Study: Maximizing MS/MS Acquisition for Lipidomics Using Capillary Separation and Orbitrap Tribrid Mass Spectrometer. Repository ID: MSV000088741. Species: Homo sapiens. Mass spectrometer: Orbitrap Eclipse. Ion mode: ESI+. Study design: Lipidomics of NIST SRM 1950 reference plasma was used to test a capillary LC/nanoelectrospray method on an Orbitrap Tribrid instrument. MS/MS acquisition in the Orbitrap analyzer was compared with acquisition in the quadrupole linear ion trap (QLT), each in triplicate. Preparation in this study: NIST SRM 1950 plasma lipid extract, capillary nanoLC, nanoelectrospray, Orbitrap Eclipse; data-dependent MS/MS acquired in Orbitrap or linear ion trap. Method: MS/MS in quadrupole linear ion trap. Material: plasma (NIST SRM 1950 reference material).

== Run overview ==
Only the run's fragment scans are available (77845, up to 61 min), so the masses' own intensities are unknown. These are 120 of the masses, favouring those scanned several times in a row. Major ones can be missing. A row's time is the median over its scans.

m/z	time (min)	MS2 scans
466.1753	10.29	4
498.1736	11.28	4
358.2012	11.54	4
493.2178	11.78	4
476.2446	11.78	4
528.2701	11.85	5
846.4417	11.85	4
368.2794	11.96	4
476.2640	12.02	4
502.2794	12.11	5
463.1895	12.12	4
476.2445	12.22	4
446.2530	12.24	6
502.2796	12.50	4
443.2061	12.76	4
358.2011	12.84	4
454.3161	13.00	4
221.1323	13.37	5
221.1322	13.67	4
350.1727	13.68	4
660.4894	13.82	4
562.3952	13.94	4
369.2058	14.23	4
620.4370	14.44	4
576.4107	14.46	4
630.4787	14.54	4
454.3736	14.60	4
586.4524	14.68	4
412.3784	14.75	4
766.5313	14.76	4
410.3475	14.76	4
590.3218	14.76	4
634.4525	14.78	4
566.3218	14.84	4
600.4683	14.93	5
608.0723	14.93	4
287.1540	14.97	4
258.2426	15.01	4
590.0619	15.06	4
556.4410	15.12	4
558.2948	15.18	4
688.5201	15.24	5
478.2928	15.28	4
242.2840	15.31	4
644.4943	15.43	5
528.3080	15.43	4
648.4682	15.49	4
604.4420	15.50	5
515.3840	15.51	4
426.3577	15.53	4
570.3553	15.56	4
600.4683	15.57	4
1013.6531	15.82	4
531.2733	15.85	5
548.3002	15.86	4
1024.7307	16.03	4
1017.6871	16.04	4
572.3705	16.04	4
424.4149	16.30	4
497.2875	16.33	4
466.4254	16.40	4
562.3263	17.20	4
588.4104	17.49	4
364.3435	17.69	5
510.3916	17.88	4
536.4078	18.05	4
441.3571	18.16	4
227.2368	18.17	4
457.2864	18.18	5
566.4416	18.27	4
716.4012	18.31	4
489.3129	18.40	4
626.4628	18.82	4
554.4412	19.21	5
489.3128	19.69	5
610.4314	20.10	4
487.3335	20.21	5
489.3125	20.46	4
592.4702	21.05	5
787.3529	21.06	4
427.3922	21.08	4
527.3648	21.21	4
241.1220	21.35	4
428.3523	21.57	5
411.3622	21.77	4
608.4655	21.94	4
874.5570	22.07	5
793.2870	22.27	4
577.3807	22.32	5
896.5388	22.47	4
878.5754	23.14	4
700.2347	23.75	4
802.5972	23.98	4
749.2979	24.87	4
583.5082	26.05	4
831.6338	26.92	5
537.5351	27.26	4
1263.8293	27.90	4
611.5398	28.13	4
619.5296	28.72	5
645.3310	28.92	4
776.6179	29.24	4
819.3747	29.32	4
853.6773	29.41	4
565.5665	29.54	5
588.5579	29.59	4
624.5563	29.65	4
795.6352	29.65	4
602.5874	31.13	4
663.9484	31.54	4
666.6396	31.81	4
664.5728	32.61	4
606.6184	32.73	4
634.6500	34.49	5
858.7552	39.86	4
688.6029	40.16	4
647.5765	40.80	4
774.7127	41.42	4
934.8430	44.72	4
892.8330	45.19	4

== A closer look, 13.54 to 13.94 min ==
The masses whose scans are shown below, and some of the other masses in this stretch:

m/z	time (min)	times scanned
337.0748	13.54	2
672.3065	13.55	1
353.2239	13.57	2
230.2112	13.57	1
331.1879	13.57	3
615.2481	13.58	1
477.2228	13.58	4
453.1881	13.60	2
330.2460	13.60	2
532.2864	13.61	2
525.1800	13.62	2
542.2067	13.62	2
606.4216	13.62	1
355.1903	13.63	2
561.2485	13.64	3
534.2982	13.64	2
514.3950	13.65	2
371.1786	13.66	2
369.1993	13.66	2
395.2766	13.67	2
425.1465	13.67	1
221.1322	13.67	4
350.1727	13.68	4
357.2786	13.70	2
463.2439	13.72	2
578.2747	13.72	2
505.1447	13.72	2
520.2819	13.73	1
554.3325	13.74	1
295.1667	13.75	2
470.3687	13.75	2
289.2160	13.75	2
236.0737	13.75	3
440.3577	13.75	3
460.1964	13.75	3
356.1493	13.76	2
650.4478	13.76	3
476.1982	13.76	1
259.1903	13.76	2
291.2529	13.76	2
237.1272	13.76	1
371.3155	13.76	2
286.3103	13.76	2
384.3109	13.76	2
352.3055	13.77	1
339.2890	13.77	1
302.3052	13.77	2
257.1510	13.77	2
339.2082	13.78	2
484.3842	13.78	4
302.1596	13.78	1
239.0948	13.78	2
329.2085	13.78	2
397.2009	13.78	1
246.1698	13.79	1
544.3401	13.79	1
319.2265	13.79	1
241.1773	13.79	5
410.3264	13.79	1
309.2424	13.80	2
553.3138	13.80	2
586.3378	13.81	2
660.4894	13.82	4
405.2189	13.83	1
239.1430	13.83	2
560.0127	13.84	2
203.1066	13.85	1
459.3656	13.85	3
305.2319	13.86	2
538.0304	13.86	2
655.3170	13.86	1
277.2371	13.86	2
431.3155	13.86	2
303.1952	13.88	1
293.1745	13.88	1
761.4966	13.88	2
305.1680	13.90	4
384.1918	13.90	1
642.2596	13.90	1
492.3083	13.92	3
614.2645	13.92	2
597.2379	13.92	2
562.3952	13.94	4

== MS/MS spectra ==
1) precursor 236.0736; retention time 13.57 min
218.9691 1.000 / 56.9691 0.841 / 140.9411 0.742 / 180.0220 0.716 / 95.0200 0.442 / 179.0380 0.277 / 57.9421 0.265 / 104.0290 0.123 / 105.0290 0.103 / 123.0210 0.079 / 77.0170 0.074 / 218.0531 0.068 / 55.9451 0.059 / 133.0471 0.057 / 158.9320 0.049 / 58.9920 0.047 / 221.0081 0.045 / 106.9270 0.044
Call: Best ion formula, uncertain: C12H14NO2S+. This scan alone may not settle the call. Some main peaks are unassigned, so the spectrum may be mixed.

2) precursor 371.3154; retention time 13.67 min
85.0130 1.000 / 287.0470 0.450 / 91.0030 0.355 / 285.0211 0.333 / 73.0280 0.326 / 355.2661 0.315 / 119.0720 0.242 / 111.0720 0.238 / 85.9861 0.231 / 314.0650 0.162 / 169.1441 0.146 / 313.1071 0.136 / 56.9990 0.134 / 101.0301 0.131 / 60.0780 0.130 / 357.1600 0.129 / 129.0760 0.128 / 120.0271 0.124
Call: Best ion formula, uncertain: C22H43O4+. Some main peaks are unassigned, so the spectrum may be mixed.

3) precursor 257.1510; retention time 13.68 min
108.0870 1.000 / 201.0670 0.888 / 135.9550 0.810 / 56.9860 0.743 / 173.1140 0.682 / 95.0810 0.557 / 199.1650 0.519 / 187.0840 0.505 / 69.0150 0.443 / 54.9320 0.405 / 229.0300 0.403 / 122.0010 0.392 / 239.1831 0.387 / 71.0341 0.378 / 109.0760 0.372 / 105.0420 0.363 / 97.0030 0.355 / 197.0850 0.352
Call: No confident formula. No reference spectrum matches.

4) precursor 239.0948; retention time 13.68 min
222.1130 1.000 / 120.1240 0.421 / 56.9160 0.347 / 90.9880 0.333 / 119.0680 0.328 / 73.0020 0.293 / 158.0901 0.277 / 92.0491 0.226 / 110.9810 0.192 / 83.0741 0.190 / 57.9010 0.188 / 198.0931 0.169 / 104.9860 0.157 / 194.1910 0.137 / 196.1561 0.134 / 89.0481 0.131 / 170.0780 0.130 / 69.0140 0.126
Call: No confident formula. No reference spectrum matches.

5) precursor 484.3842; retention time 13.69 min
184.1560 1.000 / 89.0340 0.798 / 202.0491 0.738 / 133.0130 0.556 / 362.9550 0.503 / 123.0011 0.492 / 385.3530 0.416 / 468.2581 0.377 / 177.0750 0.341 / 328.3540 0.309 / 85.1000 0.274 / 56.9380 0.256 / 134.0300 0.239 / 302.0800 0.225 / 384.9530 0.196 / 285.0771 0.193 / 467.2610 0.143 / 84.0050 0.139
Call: Ion formula C24H54NO8+; adduct and structure open. This scan alone may not settle the call. Some main peaks are unassigned, so the spectrum may be mixed.

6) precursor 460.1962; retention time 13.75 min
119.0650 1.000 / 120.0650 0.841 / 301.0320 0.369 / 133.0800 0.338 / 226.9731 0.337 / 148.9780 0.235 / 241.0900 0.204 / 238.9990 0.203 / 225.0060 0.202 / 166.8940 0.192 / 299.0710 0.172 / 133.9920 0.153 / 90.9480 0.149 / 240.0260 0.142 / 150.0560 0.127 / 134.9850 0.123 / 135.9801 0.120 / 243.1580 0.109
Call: No confident formula. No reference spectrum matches.

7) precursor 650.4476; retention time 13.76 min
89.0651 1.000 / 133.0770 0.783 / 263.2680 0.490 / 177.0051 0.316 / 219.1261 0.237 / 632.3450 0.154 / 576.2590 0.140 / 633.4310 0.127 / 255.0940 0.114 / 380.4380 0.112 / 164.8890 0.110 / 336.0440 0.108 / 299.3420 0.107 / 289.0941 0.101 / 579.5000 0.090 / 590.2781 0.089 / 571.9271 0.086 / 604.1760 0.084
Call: Best ion formula, uncertain: C33H64NO11+. This scan alone may not settle the call. Some main peaks are unassigned, so the spectrum may be mixed.

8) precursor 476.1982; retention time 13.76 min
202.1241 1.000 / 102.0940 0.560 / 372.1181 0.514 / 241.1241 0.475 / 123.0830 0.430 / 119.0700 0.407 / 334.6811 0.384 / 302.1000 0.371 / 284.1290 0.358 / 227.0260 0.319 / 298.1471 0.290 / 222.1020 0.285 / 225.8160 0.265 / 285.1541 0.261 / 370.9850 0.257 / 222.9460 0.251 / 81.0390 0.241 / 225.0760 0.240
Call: No confident formula. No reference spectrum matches.

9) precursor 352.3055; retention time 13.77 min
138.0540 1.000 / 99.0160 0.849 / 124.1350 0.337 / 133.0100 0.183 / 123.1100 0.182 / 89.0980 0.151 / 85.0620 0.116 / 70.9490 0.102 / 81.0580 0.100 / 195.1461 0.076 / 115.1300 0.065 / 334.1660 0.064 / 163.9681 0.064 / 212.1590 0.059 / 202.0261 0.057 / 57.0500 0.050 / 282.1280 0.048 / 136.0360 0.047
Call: Best ion formula, uncertain: C18H42NO5+. This scan alone may not settle the call. Some main peaks are unassigned, so the spectrum may be mixed.

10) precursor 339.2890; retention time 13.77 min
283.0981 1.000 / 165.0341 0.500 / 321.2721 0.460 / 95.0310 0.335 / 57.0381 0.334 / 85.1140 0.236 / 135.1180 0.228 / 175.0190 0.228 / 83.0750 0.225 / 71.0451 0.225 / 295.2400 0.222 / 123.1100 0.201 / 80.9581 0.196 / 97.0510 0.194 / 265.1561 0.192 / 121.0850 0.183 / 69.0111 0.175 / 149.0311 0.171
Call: No confident formula. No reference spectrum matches.

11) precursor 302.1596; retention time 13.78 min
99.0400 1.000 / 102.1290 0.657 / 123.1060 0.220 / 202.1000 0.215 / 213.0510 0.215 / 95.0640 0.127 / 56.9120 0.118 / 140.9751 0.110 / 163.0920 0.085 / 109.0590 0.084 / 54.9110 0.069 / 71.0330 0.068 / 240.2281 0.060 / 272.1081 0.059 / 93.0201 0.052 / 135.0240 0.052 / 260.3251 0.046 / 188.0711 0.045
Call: Ion formula C14H24NO6+; adduct and structure open. This scan alone may not settle the call.

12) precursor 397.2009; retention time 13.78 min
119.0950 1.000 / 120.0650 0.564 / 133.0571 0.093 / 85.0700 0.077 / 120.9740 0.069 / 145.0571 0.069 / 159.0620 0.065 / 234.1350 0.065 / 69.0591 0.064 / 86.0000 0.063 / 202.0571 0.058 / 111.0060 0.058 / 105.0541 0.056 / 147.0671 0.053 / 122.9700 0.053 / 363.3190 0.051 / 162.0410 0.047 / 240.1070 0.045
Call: Ion formula C24H29O5+; adduct and structure open. This scan alone may not settle the call. Some main peaks are unassigned, so the spectrum may be mixed.

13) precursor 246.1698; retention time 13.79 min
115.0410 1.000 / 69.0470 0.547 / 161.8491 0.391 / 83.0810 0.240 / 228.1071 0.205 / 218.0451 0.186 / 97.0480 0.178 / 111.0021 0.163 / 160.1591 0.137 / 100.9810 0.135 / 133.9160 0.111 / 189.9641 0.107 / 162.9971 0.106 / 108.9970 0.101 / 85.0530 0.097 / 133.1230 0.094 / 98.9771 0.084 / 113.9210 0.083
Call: Best ion formula, uncertain: C12H24NO4+. Some main peaks are unassigned, so the spectrum may be mixed.

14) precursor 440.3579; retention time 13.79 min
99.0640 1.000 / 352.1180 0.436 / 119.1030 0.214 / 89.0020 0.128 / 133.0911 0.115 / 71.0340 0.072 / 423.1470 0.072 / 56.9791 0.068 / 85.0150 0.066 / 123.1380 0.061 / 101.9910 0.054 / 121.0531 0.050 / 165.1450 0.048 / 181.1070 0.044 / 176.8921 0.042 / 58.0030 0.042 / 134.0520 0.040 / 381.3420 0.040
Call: Ion formula C22H50NO7+; adduct and structure open. This scan alone may not settle the call.

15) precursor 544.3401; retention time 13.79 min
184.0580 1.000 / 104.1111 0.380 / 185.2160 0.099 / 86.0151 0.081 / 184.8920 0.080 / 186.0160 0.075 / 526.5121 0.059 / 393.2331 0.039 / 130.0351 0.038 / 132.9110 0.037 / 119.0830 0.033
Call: Best ion formula, uncertain: C28H51NO7P+.

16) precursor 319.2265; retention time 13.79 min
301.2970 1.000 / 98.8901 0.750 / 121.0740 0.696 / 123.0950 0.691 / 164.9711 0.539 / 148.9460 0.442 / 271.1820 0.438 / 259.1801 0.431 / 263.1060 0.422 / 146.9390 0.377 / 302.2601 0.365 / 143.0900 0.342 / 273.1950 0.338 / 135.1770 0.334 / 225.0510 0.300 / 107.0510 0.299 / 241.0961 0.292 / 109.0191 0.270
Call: Best ion formula, uncertain: C20H31O3+.

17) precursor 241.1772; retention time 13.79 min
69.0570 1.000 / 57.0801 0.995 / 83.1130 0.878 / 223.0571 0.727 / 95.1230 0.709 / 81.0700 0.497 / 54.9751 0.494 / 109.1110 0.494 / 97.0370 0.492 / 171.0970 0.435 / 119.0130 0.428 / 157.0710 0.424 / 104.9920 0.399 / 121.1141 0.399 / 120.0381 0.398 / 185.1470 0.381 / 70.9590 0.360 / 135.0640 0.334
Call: No confident formula. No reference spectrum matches.

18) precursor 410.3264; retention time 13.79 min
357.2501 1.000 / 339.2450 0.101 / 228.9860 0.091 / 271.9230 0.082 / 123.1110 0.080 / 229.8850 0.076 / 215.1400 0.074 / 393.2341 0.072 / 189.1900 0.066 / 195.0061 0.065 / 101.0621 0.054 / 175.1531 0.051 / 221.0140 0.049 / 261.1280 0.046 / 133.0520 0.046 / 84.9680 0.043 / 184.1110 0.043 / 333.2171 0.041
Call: Best ion formula, uncertain: C24H44NO4+. Some main peaks are unassigned, so the spectrum may be mixed.

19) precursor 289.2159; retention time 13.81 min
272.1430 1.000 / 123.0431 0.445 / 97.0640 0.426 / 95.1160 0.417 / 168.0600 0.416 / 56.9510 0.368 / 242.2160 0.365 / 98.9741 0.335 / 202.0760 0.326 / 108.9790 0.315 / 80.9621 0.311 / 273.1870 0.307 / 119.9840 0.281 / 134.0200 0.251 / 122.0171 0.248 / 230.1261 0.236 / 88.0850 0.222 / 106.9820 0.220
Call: Best ion formula, uncertain: C19H29O2+. Some main peaks are unassigned, so the spectrum may be mixed.

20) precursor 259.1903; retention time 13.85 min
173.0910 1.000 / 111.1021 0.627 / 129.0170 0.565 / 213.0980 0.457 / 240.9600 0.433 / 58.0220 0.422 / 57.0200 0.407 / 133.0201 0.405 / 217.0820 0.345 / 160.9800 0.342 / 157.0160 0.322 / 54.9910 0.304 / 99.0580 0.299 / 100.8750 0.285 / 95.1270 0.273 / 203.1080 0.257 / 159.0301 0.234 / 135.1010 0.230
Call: No confident formula. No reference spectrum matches.

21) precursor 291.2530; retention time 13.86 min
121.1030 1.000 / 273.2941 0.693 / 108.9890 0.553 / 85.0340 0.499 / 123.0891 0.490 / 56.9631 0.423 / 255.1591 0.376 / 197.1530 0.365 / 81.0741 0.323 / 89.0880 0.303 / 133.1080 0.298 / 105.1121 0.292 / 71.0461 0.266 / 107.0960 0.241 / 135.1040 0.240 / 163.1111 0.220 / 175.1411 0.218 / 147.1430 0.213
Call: No confident formula. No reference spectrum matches.

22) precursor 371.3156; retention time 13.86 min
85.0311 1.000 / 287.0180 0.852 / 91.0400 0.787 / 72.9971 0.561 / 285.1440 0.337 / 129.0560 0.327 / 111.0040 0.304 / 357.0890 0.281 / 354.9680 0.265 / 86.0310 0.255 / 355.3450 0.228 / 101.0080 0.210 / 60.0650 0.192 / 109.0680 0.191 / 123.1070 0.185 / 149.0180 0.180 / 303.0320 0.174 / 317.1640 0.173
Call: Best ion formula, uncertain: C22H43O4+. Some main peaks are unassigned, so the spectrum may be mixed.

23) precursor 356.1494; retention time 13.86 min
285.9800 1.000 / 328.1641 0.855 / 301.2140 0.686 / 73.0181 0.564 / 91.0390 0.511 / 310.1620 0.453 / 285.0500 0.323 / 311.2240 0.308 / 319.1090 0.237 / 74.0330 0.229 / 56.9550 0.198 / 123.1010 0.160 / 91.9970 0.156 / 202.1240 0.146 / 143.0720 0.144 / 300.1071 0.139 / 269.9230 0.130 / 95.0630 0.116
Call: No confident formula. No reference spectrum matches.

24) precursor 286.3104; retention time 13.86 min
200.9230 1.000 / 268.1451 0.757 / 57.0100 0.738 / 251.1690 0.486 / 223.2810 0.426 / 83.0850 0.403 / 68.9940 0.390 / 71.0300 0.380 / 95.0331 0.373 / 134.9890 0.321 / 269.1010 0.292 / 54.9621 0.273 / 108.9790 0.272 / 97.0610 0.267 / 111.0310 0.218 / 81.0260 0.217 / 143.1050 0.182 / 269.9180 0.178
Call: Best ion formula, uncertain: C18H40NO+. Some main peaks are unassigned, so the spectrum may be mixed.

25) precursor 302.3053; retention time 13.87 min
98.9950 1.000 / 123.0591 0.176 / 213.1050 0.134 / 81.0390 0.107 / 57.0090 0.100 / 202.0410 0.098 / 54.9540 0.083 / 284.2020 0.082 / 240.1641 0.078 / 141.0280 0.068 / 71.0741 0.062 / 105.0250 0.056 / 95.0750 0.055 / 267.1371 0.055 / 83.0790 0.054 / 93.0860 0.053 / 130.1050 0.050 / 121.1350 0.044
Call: Best ion formula, uncertain: C18H40NO2+. Some main peaks are unassigned, so the spectrum may be mixed.

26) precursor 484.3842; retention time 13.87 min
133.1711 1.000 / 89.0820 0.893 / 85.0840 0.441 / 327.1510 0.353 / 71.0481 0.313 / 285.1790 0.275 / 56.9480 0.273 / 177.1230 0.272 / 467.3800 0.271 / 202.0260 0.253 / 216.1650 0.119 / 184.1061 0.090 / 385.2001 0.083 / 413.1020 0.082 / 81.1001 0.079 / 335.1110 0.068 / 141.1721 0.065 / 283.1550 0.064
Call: Ion formula C24H54NO8+; adduct and structure open. This scan alone may not settle the call.

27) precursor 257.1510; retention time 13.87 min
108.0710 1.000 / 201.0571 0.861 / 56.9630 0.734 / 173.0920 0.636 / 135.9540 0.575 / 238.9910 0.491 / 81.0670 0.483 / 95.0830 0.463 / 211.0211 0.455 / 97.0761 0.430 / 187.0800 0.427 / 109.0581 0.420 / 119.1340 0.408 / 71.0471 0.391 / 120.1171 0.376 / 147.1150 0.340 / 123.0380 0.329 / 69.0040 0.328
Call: No confident formula. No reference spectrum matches.

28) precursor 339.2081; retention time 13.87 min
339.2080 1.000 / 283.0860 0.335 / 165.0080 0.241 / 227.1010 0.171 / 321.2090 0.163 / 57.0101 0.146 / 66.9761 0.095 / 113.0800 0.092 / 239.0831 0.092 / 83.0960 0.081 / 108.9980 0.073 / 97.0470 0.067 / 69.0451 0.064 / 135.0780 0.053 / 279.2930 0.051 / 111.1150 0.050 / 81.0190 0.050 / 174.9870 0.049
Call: No confident formula. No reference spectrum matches.

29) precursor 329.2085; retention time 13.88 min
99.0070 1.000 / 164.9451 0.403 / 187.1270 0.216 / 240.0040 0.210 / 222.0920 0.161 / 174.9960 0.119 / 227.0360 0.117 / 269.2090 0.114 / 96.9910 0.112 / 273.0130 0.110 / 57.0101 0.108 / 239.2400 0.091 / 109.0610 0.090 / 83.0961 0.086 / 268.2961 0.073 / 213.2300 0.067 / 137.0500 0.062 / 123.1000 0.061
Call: Best ion formula, uncertain: C19H30NaO3+.

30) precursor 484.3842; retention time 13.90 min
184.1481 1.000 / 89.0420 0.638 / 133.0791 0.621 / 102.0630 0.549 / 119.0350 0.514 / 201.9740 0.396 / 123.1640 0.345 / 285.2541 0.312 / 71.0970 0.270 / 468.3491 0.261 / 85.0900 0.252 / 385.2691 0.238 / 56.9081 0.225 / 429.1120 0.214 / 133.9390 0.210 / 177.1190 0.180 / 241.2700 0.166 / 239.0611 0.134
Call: Ion formula C24H54NO8+; adduct and structure open. This scan alone may not settle the call. Some main peaks are unassigned, so the spectrum may be mixed.

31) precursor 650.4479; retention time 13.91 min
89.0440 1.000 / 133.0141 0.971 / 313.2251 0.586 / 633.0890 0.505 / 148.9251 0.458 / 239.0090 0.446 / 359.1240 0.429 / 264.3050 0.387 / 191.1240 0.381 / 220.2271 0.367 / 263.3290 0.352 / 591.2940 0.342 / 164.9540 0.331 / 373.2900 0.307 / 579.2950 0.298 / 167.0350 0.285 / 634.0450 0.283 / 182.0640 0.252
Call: Best ion formula, uncertain: C33H64NO11+. This scan alone may not settle the call. Some main peaks are unassigned, so the spectrum may be mixed.

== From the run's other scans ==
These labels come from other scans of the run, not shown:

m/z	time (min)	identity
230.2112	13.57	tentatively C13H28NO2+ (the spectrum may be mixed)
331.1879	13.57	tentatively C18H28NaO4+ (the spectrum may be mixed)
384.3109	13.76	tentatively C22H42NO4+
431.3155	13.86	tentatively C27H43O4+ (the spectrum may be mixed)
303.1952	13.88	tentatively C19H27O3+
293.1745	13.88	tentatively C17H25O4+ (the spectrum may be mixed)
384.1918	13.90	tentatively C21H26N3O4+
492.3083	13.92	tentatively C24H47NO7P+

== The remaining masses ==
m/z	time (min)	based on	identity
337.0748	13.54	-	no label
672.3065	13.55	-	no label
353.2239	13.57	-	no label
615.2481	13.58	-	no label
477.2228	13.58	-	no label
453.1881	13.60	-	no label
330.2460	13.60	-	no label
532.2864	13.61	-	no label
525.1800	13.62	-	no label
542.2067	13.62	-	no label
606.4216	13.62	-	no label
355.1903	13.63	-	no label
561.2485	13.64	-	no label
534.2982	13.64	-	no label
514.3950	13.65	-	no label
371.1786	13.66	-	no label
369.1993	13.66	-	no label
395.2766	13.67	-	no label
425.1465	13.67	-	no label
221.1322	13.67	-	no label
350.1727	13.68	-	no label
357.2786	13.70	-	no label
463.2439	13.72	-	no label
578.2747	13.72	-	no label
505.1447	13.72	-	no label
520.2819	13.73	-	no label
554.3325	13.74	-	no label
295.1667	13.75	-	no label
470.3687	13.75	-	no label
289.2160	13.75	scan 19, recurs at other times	tentatively C19H29O2+ (the spectrum may be mixed) (perhaps background, or a peak's tail)
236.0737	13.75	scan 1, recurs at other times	tentatively C12H14NO2S+ (the spectrum may be mixed) (perhaps background, or a peak's tail)
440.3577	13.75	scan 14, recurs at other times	probably C22H50NO7+ (perhaps background, or a peak's tail)
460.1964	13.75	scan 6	no label
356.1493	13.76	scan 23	no label
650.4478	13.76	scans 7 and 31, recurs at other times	tentatively C33H64NO11+ (the spectrum may be mixed) (perhaps background, or a peak's tail)
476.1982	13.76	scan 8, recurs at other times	no label (perhaps background, or a peak's tail)
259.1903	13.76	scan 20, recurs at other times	no label (perhaps background, or a peak's tail)
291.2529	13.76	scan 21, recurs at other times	no label (perhaps background, or a peak's tail)
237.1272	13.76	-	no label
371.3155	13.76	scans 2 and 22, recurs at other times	tentatively C22H43O4+ (the spectrum may be mixed) (perhaps background, or a peak's tail)
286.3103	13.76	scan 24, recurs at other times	tentatively C18H40NO+ (the spectrum may be mixed) (perhaps background, or a peak's tail)
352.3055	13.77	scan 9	tentatively C18H42NO5+ (the spectrum may be mixed)
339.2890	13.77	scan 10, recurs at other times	no label (perhaps background, or a peak's tail)
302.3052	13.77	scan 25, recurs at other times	tentatively C18H40NO2+ (the spectrum may be mixed) (perhaps background, or a peak's tail)
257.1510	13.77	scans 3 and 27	no label
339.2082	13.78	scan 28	no label
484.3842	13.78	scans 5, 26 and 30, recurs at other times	probably C24H54NO8+ (the spectrum may be mixed) (perhaps background, or a peak's tail)
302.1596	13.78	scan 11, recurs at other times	probably C14H24NO6+ (perhaps background, or a peak's tail)
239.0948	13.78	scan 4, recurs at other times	no label (perhaps background, or a peak's tail)
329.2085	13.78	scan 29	tentatively C19H30NaO3+
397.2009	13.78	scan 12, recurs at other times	probably C24H29O5+ (the spectrum may be mixed) (perhaps background, or a peak's tail)
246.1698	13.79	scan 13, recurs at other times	tentatively C12H24NO4+ (the spectrum may be mixed) (perhaps background, or a peak's tail)
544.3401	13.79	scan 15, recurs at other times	tentatively C28H51NO7P+ (perhaps background, or a peak's tail)
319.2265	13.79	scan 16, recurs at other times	tentatively C20H31O3+ (perhaps background, or a peak's tail)
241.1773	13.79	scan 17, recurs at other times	no label (perhaps background, or a peak's tail)
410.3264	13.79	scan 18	tentatively C24H44NO4+ (the spectrum may be mixed)
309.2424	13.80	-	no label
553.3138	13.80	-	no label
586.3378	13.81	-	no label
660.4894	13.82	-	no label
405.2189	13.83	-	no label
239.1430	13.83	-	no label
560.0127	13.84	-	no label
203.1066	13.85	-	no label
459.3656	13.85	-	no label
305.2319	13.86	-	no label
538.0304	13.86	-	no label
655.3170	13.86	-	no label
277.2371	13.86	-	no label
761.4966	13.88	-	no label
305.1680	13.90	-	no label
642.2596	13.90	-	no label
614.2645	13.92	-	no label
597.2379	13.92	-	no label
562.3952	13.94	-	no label